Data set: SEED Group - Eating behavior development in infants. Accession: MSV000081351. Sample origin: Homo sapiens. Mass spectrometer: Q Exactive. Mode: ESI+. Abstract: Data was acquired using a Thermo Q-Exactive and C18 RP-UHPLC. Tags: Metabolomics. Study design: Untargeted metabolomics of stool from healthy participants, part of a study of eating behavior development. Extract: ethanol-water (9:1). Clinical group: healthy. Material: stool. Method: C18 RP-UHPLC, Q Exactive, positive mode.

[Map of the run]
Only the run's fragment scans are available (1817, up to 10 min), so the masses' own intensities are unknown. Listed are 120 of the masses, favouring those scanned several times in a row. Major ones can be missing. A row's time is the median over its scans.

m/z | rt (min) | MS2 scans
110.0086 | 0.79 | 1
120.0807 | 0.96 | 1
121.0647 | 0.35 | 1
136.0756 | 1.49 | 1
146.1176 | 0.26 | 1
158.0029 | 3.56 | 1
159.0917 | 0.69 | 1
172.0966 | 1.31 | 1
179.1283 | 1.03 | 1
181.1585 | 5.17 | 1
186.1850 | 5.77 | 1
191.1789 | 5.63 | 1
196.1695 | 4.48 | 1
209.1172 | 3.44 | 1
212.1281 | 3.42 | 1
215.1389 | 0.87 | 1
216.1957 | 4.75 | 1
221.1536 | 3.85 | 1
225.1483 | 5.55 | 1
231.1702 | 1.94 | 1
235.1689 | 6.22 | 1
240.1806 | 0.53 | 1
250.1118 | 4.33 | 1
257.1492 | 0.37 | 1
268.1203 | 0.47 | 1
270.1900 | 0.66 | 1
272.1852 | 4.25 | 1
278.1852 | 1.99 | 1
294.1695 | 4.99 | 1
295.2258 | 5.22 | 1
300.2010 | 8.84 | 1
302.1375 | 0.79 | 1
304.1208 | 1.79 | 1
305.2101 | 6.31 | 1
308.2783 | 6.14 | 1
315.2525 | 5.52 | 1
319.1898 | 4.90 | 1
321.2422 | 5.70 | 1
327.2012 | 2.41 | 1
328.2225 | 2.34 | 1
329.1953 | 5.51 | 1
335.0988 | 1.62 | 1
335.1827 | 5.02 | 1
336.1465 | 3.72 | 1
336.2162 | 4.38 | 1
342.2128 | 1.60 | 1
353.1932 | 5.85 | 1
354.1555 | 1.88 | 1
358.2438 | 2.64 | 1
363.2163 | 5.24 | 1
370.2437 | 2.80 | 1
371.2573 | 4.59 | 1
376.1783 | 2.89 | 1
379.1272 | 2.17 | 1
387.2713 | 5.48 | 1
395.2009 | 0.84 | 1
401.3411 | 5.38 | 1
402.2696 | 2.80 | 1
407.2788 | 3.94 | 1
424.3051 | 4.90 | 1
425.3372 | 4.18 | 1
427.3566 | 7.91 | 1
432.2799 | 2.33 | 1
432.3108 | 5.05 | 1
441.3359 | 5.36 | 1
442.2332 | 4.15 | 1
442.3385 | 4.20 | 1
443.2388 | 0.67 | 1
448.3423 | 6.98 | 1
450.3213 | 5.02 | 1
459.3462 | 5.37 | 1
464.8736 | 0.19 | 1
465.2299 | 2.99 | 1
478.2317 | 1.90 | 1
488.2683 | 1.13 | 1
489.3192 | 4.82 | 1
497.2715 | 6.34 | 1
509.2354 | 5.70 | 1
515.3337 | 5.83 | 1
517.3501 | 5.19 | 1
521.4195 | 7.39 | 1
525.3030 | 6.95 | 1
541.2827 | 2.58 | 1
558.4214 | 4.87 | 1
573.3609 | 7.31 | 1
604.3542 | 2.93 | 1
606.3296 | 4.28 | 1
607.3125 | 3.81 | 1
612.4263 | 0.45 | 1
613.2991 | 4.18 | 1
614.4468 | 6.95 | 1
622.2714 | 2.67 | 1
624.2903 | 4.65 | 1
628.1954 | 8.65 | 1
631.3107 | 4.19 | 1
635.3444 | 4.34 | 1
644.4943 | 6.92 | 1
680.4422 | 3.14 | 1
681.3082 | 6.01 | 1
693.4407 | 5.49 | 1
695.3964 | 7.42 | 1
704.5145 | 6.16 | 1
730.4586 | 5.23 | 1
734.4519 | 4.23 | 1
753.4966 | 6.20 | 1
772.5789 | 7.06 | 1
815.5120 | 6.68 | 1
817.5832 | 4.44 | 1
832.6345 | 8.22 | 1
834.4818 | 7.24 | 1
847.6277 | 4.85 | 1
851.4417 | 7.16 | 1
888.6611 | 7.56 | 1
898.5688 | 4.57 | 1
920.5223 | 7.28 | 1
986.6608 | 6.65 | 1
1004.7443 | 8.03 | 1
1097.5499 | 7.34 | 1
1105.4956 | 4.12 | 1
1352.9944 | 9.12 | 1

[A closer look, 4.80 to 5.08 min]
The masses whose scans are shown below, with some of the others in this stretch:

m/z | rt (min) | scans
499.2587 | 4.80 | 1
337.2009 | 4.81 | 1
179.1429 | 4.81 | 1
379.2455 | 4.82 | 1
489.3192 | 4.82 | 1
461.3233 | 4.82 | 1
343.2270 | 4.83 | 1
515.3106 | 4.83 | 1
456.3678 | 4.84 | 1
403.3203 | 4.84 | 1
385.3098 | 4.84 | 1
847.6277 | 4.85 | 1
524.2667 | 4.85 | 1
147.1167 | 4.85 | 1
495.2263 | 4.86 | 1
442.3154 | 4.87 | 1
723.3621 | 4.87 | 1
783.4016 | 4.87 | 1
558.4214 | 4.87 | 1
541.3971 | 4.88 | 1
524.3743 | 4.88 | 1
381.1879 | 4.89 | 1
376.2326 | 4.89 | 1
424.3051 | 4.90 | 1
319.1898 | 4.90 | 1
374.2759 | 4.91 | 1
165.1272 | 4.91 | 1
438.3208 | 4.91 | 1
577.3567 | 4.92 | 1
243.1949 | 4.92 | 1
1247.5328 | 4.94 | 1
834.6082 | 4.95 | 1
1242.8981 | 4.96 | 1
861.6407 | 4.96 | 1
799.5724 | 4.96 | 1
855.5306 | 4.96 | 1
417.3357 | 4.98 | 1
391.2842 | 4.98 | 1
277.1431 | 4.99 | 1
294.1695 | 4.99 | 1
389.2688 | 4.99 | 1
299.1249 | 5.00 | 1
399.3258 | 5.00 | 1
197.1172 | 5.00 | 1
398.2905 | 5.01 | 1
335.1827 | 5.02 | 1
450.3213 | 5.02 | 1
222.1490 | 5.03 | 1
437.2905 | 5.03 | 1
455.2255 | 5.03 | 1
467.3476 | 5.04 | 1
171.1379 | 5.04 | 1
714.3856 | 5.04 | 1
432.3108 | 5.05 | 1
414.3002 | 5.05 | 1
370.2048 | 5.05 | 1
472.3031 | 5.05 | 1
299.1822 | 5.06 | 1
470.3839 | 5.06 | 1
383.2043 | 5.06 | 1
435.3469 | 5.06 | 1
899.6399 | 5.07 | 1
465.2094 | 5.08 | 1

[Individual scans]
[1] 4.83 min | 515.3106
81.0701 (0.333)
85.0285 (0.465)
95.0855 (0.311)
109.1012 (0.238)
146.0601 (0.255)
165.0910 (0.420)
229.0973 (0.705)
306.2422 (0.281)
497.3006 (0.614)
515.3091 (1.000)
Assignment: C29H43N2O6+; most likely C29H42N2O6 as [M+H]+. No structure assigned.
Structure candidates for C29H42N2O6 [M+H]+, most likely first: CCC1C(=O)C(C)(C)C(O)CC(=O)OC(c2ccc3oc(CN)nc3c2)CC=C(C)CCCC(C)C1O 0.07; CC1CCCC2(C)OC2CC(C=Cc2ccccn2)NC(=O)CC(O)C(C)(C)C(=O)C(CC2CO2)C1O 0.05; something else 0.88

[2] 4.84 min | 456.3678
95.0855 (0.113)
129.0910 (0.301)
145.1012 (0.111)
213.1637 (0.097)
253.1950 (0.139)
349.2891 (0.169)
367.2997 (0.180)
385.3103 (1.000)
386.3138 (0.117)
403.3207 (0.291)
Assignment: Tentatively CC(O)C(O)CCC(C)C1CCC2C3C(O)CC4CC(O)CCC4(C)C3CC(O)C12C or a related isomer (C26H46O5, [M+NH4]+).
Structure candidates for C26H46O5 [M+NH4]+, most likely first: CC(O)C(O)CCC(C)C1CCC2C3C(O)CC4CC(O)CCC4(C)C3CC(O)C12C 0.22; CC(CCC(O)CCO)C1CCC2C3C(O)CC4CC(O)CCC4(C)C3CC(O)C12C 0.13; something else 0.65

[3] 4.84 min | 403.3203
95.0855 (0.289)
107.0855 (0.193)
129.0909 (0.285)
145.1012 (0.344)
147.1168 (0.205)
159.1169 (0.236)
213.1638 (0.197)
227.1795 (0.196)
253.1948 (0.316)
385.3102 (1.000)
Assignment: Elutes with scan 2, and the two masses fit one molecule, C26H46O5, as [M+NH4]+ there and [M+H-2H2O]+ here. The ion is then C26H43O3+.

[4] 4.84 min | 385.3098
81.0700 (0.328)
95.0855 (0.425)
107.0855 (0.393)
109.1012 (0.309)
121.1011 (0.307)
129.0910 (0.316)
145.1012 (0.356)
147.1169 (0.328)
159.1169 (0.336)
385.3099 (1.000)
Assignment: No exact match. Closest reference: 24-oxocholesterol (LMST01010133), CC(C)C(=O)CCC(C)C1CCC2C3CC=C4CC(O)CCC4(C)C3CCC12C ([M+H-H2O]+ 383.3308), shifted by +1.9793 (+O -CH2). Ion formula C26H41O2+. Treat the relationship as a lead only.

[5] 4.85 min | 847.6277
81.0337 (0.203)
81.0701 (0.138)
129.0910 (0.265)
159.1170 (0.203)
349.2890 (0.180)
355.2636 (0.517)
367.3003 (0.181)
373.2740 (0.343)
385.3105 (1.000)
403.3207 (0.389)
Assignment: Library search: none. No confident formula. Fragments with one fitting formula: 159.1170 C12H15+, 129.0910 C7H13O2+, 81.0701 C6H9+, 81.0337 C5H5O+.

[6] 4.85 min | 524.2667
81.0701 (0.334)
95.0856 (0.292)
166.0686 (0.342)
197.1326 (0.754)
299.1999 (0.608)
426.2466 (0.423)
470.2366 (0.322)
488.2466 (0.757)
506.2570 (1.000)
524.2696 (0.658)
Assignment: Tentative composition C27H42NO7S+.

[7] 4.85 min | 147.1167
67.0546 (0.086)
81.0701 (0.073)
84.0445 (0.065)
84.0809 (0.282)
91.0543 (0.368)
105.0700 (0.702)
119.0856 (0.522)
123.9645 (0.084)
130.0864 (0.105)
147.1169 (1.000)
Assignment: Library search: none. No confident formula. Losses from the precursor: C2H4 to 119.0856, C3H6 to 105.0700, C4H8 to 91.0543. Fragments with one fitting formula: 119.0856 C9H11+, 105.0700 C8H9+, 91.0543 C7H7+, 81.0701 C6H9+, 67.0546 C5H7+. Often a marker: 91.0543 (benzyl or tropylium); isomers are possible.

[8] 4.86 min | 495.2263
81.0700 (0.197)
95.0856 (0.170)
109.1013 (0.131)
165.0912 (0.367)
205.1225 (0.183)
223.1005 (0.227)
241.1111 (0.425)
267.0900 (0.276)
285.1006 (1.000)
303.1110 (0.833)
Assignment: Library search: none. Ranked ion formulas (unconfirmed): C23H35N4O6S+ 0.13. Fragments with one fitting formula: 109.1013 C8H13+, 95.0856 C7H11+, 81.0700 C6H9+.

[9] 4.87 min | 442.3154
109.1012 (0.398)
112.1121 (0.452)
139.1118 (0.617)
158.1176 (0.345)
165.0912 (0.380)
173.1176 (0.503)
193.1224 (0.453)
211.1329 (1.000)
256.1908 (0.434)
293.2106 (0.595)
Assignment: Ion formula C24H44NO6+; adduct and structure open.

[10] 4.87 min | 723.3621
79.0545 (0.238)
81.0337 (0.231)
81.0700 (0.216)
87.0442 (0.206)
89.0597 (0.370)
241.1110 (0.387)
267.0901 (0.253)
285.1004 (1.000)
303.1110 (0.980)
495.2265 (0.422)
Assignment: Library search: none. No confident formula. Fragments with one fitting formula: 89.0597 C4H9O2+, 87.0442 C4H7O2+, 81.0700 C6H9+, 81.0337 C5H5O+, 79.0545 C6H7+. Often a marker: 89.0597 (polyethylene glycol unit); isomers are possible.

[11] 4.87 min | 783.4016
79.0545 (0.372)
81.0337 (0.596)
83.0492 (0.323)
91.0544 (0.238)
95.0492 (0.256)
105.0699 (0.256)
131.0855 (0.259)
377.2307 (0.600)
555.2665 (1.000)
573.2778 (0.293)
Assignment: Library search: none. No confident formula. Fragments with one fitting formula: 131.0855 C10H11+, 105.0699 C8H9+, 83.0492 C5H7O+, 81.0337 C5H5O+, 79.0545 C6H7+.

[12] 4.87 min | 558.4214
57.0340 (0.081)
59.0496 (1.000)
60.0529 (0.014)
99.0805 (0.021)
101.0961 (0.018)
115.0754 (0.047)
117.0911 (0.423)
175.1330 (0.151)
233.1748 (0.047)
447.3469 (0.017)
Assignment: [M+NH4]+ of C27H56O10: PPG (9), CC(O)COC(C)COC(C)COC(C)COC(C)COC(C)COC(C)COC(C)COC(C)CO.
Structure candidates for C27H56O10 [M+NH4]+, most likely first: PPG (9), CC(O)COC(C)COC(C)COC(C)COC(C)COC(C)COC(C)COC(C)COC(C)CO 0.97; something else 0.03

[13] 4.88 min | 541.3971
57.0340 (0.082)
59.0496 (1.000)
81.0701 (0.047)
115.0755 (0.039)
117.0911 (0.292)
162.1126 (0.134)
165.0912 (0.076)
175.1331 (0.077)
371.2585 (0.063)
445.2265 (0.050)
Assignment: Tentative: PPG (9) (C27H56O10, [M+H]+), CC(O)COC(C)COC(C)COC(C)COC(C)COC(C)COC(C)COC(C)COC(C)CO, or a close isomer.

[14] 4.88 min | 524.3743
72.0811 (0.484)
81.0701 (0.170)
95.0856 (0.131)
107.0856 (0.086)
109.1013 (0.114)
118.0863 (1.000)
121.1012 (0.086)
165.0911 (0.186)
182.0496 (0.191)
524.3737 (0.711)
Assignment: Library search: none. Ranked ion formulas (unconfirmed): C33H50NO4+ 0.47. Fragments with one fitting formula: 118.0863 C5H12NO2+, 109.1013 C8H13+, 95.0856 C7H11+, 81.0701 C6H9+, 72.0811 C4H10N+.

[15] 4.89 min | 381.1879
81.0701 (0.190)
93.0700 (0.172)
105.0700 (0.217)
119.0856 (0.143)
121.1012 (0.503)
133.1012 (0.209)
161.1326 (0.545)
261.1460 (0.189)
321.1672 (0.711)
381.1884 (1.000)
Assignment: C18H30NaO7+; most likely C18H30O7 as [M+Na]+. No structure assigned.

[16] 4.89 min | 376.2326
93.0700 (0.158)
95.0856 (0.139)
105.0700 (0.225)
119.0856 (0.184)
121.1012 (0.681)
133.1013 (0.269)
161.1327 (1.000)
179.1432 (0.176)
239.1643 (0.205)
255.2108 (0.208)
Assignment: Comes out with scan 15, and together they fit one molecule, C18H30O7, as [M+Na]+ there and [M+NH4]+ here. That would make the ion C18H34NO7+.

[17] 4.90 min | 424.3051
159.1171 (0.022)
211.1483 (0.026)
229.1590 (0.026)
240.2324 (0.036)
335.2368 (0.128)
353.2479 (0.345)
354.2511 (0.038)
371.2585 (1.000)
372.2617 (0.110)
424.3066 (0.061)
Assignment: Likely 3-Dehydrocholic acid, CC(CCC(=O)O)C1CCC2C3C(O)CC4CC(=O)CCC4(C)C3CC(O)C12C or a close isomer (C24H38O5, [M+NH4]+).
Structure candidates for C24H38O5 [M+NH4]+, most likely first: 3-Dehydrocholic acid, CC(CCC(=O)O)C1CCC2C3C(O)CC4CC(=O)CCC4(C)C3CC(O)C12C 0.31; something else 0.69

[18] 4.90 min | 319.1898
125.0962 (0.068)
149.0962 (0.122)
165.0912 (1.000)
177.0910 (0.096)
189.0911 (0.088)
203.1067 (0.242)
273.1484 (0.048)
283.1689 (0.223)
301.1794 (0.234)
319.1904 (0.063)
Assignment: Ion formula C19H27O4+; adduct and structure open.

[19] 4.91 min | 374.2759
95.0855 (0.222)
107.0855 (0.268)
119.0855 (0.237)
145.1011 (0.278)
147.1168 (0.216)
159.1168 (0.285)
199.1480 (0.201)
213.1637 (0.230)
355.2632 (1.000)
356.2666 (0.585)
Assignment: Tentatively cholic acid, CC(CCC(=O)O)C1CCC2C3C(O)CC4CC(O)CCC4(C)C3CC(O)C12C or a related isomer (C24H40O5, [M+H-2H2O]+). The selected precursor is its M+1 isotope peak.

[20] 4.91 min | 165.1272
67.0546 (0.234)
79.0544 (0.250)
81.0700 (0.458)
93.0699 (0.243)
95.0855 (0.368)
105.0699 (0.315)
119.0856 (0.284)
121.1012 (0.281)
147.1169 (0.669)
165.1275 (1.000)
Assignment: Level 2: C11H20O3 | [M+H-2H2O]+ | CC(C)(O)C1CC=C(CCO)C(O)C1

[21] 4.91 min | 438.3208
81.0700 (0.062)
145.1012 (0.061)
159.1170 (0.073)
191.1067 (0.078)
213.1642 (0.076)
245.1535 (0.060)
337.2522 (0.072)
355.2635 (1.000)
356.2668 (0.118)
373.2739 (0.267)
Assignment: Tentative composition C25H44NO5+.

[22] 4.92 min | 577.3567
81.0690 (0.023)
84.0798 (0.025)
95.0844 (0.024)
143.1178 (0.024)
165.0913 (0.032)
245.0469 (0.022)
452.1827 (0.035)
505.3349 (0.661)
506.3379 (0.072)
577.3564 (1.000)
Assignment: Tentative composition C28H50N4NaO7+. The call may need more than this one scan.

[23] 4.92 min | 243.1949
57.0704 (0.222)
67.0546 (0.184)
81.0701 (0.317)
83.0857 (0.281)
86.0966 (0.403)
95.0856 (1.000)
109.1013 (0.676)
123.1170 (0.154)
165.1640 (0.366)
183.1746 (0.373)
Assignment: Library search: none. No confident formula. Losses from the precursor: C2H4O2 to 183.1746. Fragments with one fitting formula: 165.1640 C12H21+, 109.1013 C8H13+, 95.0856 C7H11+, 83.0857 C6H11+, 81.0701 C6H9+.

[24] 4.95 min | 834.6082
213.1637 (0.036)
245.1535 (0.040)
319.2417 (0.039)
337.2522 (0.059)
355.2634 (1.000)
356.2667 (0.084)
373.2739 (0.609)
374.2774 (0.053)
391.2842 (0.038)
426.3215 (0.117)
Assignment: Ion formula C48H84NO10+; adduct and structure open.

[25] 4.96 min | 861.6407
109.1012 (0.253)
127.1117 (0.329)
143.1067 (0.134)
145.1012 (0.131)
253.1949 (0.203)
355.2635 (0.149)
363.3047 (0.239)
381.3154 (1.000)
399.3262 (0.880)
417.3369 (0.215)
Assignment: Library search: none. No confident formula. Fragments with one fitting formula: 145.1012 C11H13+, 143.1067 C8H15O2+, 127.1117 C8H15O+, 109.1012 C8H13+.

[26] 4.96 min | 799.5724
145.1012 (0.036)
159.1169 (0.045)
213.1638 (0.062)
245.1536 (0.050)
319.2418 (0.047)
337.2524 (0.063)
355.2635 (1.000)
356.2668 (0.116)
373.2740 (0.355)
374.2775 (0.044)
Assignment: Tentative composition C48H79O9+. This ion alone may not settle the call.

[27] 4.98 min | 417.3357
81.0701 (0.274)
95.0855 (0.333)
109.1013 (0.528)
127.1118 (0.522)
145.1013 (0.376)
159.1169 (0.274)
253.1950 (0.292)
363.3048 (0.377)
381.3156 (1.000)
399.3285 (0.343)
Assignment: Ion formula C27H45O3+; adduct and structure open. Class: Steroids and steroid derivatives.

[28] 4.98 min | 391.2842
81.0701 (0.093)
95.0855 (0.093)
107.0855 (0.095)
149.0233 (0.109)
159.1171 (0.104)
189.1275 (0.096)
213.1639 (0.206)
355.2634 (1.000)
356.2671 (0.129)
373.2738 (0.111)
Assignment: cholic acid, C24H40O5, [M+H-H2O]+, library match (level 2). SMILES CC(CCC(=O)O)C1CCC2C3C(O)CC4CC(O)CCC4(C)C3CC(O)C12C The isomer 1beta,3alpha,7alpha-Trihydroxy-5beta-cholan-24-oic Acid (CC(CCC(=O)O)C1CCC2C3C(O)CC4CC(O)CC(O)C4(C)C3CCC12C) fits about as well.

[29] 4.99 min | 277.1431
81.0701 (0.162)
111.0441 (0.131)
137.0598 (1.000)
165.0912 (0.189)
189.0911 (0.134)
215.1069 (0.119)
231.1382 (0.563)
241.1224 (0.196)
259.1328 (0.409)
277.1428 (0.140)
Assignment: Ion formula C16H21O4+; adduct and structure open.

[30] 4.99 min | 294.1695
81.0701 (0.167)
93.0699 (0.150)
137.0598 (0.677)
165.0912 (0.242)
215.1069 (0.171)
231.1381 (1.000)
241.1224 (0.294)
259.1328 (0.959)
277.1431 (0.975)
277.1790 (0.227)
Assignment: C16H24NO4+; most likely C16H20O4 as [M+NH4]+. No structure assigned.
Structure candidates for C16H20O4 [M+NH4]+, most likely first: CC1=C(C)C(=O)C(CCC2(C)CCC(=O)O2)=C(C)C1=O 0.26; something else 0.74

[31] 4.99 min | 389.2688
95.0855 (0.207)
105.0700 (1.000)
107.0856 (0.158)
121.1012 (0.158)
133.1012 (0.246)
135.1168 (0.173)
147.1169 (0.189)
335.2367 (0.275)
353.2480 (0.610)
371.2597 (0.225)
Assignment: Ion formula C24H37O4+; adduct and structure open.
Structure candidates, most likely first: 3-alpha-7-beta-12-keto, CC(CCC(=O)O)C1CCC2C3C(O)CC4CC(O)CCC4(C)C3CC(=O)C12C as [M+H-H2O]+ 0.11; 3,12-Diketocholanic acid, CC(CCC(=O)O)C1CCC2C3CCC4CC(=O)CCC4(C)C3CC(=O)C12C as [M+H]+ 0.04; something else 0.85

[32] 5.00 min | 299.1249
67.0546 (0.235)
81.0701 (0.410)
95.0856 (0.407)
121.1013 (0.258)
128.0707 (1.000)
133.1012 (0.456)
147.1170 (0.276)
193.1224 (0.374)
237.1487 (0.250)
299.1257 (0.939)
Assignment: Elutes with scan 30, and together they fit one molecule, C16H20O4, as [M+NH4]+ there and [M+Na]+ here. Without that clue: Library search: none. No confident formula. Fragments with one fitting formula: 147.1170 C11H15+, 133.1012 C10H13+, 128.0707 C6H10NO2+, 95.0856 C7H11+, 81.0701 C6H9+.

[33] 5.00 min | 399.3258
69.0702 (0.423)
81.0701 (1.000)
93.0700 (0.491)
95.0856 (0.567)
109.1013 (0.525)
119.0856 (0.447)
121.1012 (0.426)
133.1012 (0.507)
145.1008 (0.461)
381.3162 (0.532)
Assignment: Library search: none. No confident formula. Losses from the precursor: H2O to 381.3162. Fragments with one fitting formula: 133.1012 C10H13+, 109.1013 C8H13+, 95.0856 C7H11+, 93.0700 C7H9+, 81.0701 C6H9+.

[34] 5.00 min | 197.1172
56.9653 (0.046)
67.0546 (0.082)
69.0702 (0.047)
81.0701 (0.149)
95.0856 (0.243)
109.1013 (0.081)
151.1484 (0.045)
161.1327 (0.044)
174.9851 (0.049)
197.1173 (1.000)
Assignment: C11H17O3+; most likely C11H16O3 as [M+H]+. No structure assigned.

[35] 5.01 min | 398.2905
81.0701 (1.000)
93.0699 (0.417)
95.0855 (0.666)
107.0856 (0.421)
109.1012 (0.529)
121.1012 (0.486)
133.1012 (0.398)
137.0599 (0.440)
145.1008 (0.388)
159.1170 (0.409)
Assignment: C22H40NO5+; most likely C22H36O5 as [M+NH4]+. No structure assigned.

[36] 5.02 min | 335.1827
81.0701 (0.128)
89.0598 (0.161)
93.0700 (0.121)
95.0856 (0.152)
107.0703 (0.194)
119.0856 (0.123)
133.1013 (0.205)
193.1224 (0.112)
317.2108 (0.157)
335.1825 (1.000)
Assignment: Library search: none. No confident formula. Fragments with one fitting formula: 133.1013 C10H13+, 107.0703 C4H11O3+, 95.0856 C7H11+, 89.0598 C4H9O2+, 81.0701 C6H9+. Often a marker: 89.0598 (polyethylene glycol unit); isomers are possible.

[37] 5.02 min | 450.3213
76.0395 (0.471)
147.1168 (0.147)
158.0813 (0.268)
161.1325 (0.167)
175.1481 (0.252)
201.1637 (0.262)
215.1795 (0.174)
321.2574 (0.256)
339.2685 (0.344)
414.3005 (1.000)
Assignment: Glycoursodeoxycholic acid, C26H43NO5, [M+H]+, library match (level 2). SMILES C1(C(C)CCC(=O)NCC(=O)O)CCC2C3C(O)CC4CC(O)CCC4(C)C3CCC12C

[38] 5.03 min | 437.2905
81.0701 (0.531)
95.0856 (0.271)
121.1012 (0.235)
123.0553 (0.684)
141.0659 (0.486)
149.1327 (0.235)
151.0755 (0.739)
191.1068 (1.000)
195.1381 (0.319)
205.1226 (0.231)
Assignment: C25H41O6+; most likely C25H40O6 as [M+H]+. No structure assigned.

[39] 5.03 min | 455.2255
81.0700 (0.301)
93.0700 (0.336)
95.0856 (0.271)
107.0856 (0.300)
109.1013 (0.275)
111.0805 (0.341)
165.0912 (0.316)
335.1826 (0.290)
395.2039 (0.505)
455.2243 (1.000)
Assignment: C21H36NaO9+; most likely C21H36O9 as [M+Na]+. No structure assigned. This ion alone may not settle the call.

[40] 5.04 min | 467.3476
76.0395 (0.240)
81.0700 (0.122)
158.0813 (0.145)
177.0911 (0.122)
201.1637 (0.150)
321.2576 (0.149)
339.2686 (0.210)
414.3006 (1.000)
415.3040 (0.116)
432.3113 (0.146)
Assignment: Appears at about the same time as scan 37, and the two masses fit one molecule, C26H43NO5, as [M+H]+ there and [M+NH4]+ here. Likely Glycoursodeoxycholic acid, CC(CCC(=O)NCC(=O)O)C1CCC2C3C(O)CC4CC(O)CCC4(C)C3CCC12C or a close isomer (C26H43NO5, [M+NH4]+).

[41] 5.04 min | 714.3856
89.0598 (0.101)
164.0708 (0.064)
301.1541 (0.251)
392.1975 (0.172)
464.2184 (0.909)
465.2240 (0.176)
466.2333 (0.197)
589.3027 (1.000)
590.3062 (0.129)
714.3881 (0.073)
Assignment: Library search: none. No confident formula. Fragments with one fitting formula: 89.0598 C4H9O2+.

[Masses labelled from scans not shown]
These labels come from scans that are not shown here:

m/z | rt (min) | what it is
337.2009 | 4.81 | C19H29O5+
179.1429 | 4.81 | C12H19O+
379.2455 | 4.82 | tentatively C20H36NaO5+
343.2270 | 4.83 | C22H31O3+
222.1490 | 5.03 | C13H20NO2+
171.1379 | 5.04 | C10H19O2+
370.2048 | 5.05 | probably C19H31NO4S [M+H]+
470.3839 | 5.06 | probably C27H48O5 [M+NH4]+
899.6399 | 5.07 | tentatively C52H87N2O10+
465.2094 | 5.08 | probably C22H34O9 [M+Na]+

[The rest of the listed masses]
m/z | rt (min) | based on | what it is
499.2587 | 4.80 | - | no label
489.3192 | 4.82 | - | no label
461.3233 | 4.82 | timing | probably [M+Na]+ of the molecule that gives 456.3678 (C26H46O5)
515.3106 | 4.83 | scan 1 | probably C29H42N2O6 [M+H]+
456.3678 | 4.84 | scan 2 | tentatively CC(O)C(O)CCC(C)C1CCC2C3C(O)CC4CC(O)CCC4(C)C3CC(O)C12C or an isomer, C26H46O5 [M+NH4]+
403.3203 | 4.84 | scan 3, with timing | probably [M+H-2H2O]+ of the molecule that gives 456.3678 (C26H46O5)
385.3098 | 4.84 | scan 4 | C26H41O2+
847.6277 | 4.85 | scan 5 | no label
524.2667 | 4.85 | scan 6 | tentatively C27H42NO7S+
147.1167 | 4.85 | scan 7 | no label
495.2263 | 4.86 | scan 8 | no label
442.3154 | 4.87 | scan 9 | C24H44NO6+
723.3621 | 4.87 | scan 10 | no label
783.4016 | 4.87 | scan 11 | no label
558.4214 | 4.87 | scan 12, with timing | probably [M+NH4]+ of the molecule that gives 541.3971 (tentatively PPG (9) or an isomer), usually a lab contaminant
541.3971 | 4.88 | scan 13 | tentatively PPG (9) or an isomer, C27H56O10 [M+H]+, usually a lab contaminant
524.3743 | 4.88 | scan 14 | no label
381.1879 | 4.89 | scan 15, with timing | probably [M+Na]+ of the molecule that gives 376.2326 (C18H30O7)
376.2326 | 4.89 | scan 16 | probably C18H30O7 [M+NH4]+
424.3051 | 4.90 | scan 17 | likely 3-Dehydrocholic acid or an isomer, C24H38O5 [M+NH4]+
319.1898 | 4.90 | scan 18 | C19H27O4+
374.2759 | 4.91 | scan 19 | perhaps an isotope peak of C24H37O3+
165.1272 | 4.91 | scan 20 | putatively CC(C)(O)C1CC=C(CCO)C(O)C1, C11H20O3 [M+H-2H2O]+
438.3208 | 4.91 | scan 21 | tentatively C25H44NO5+
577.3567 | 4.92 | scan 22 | tentatively C28H50N4NaO7+
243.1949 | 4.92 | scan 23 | no label
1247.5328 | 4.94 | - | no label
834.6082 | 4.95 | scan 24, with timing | probably [2M+NH4]+ of the molecule that gives 391.2842 (putatively cholic acid or an isomer)
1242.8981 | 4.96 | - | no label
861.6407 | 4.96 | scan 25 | no label
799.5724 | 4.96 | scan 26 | tentatively C48H79O9+
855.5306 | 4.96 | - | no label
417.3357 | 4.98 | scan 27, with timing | probably [M+H-2H2O]+ of the molecule that gives 470.3839 (C27H48O5)
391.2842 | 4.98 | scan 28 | putatively cholic acid or an isomer, C24H40O5 [M+H-H2O]+
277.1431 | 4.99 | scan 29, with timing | probably [M+H]+ of the molecule that gives 294.1695 (C16H20O4)
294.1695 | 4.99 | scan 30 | probably C16H20O4 [M+NH4]+
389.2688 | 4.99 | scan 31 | C24H37O4+
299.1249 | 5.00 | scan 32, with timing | probably [M+Na]+ of the molecule that gives 294.1695 (C16H20O4)
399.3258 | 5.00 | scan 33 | no label
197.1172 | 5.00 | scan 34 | probably C11H16O3 [M+H]+
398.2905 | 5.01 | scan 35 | probably C22H36O5 [M+NH4]+
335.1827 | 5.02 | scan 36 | no label
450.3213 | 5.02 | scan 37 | putatively Glycoursodeoxycholic acid, C26H43NO5 [M+H]+
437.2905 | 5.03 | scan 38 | probably C25H40O6 [M+H]+
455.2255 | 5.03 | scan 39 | probably C21H36O9 [M+Na]+
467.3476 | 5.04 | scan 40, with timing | probably [M+NH4]+ of the molecule that gives 450.3213 (putatively Glycoursodeoxycholic acid)
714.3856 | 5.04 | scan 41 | no label
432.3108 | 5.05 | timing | probably [M+H-H2O]+ of the molecule that gives 450.3213 (putatively Glycoursodeoxycholic acid)
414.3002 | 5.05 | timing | probably [M+H-2H2O]+ of the molecule that gives 450.3213 (putatively Glycoursodeoxycholic acid)
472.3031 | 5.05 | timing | probably [M+Na]+ of the molecule that gives 450.3213 (putatively Glycoursodeoxycholic acid)
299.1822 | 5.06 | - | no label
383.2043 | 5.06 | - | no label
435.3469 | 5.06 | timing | probably [M+H-H2O]+ of the molecule that gives 470.3839 (C27H48O5)

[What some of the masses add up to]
- At 4.84 min, 3 masses probably come from one molecule, tentatively CC(O)C(O)CCC(C)C1CCC2C3C(O)CC4CC(O)CCC4(C)C3CC(O)C12C or an isomer (C26H46O5): 456.3678 [M+NH4]+, 461.3233 [M+Na]+ and 403.3203 [M+H-2H2O]+.
- At 4.88 min, 2 masses probably come from one molecule, tentatively PPG (9) or an isomer (C27H56O10), usually a lab contaminant: 541.3971 [M+H]+ and 558.4214 [M+NH4]+.
- At 4.89 min, 2 masses probably come from one molecule, C18H30O7: 376.2326 [M+NH4]+ and 381.1879 [M+Na]+.
- At 4.98 min, 2 masses probably come from one molecule, putatively cholic acid or an isomer (C24H40O5): 391.2842 [M+H-H2O]+ and 834.6082 [2M+NH4]+.
- At 4.99 min, 3 masses probably come from one molecule, C16H20O4: 294.1695 [M+NH4]+, 277.1431 [M+H]+ and 299.1249 [M+Na]+.
- At 5.02 min, 5 masses probably come from one molecule, putatively Glycoursodeoxycholic acid (C26H43NO5): 450.3213 [M+H]+, 472.3031 [M+Na]+, 467.3476 [M+NH4]+, 432.3108 [M+H-H2O]+ and 414.3002 [M+H-2H2O]+.
- At 5.06 min, 3 masses probably come from one molecule, C27H48O5: 470.3839 [M+NH4]+, 435.3469 [M+H-H2O]+ and 417.3357 [M+H-2H2O]+.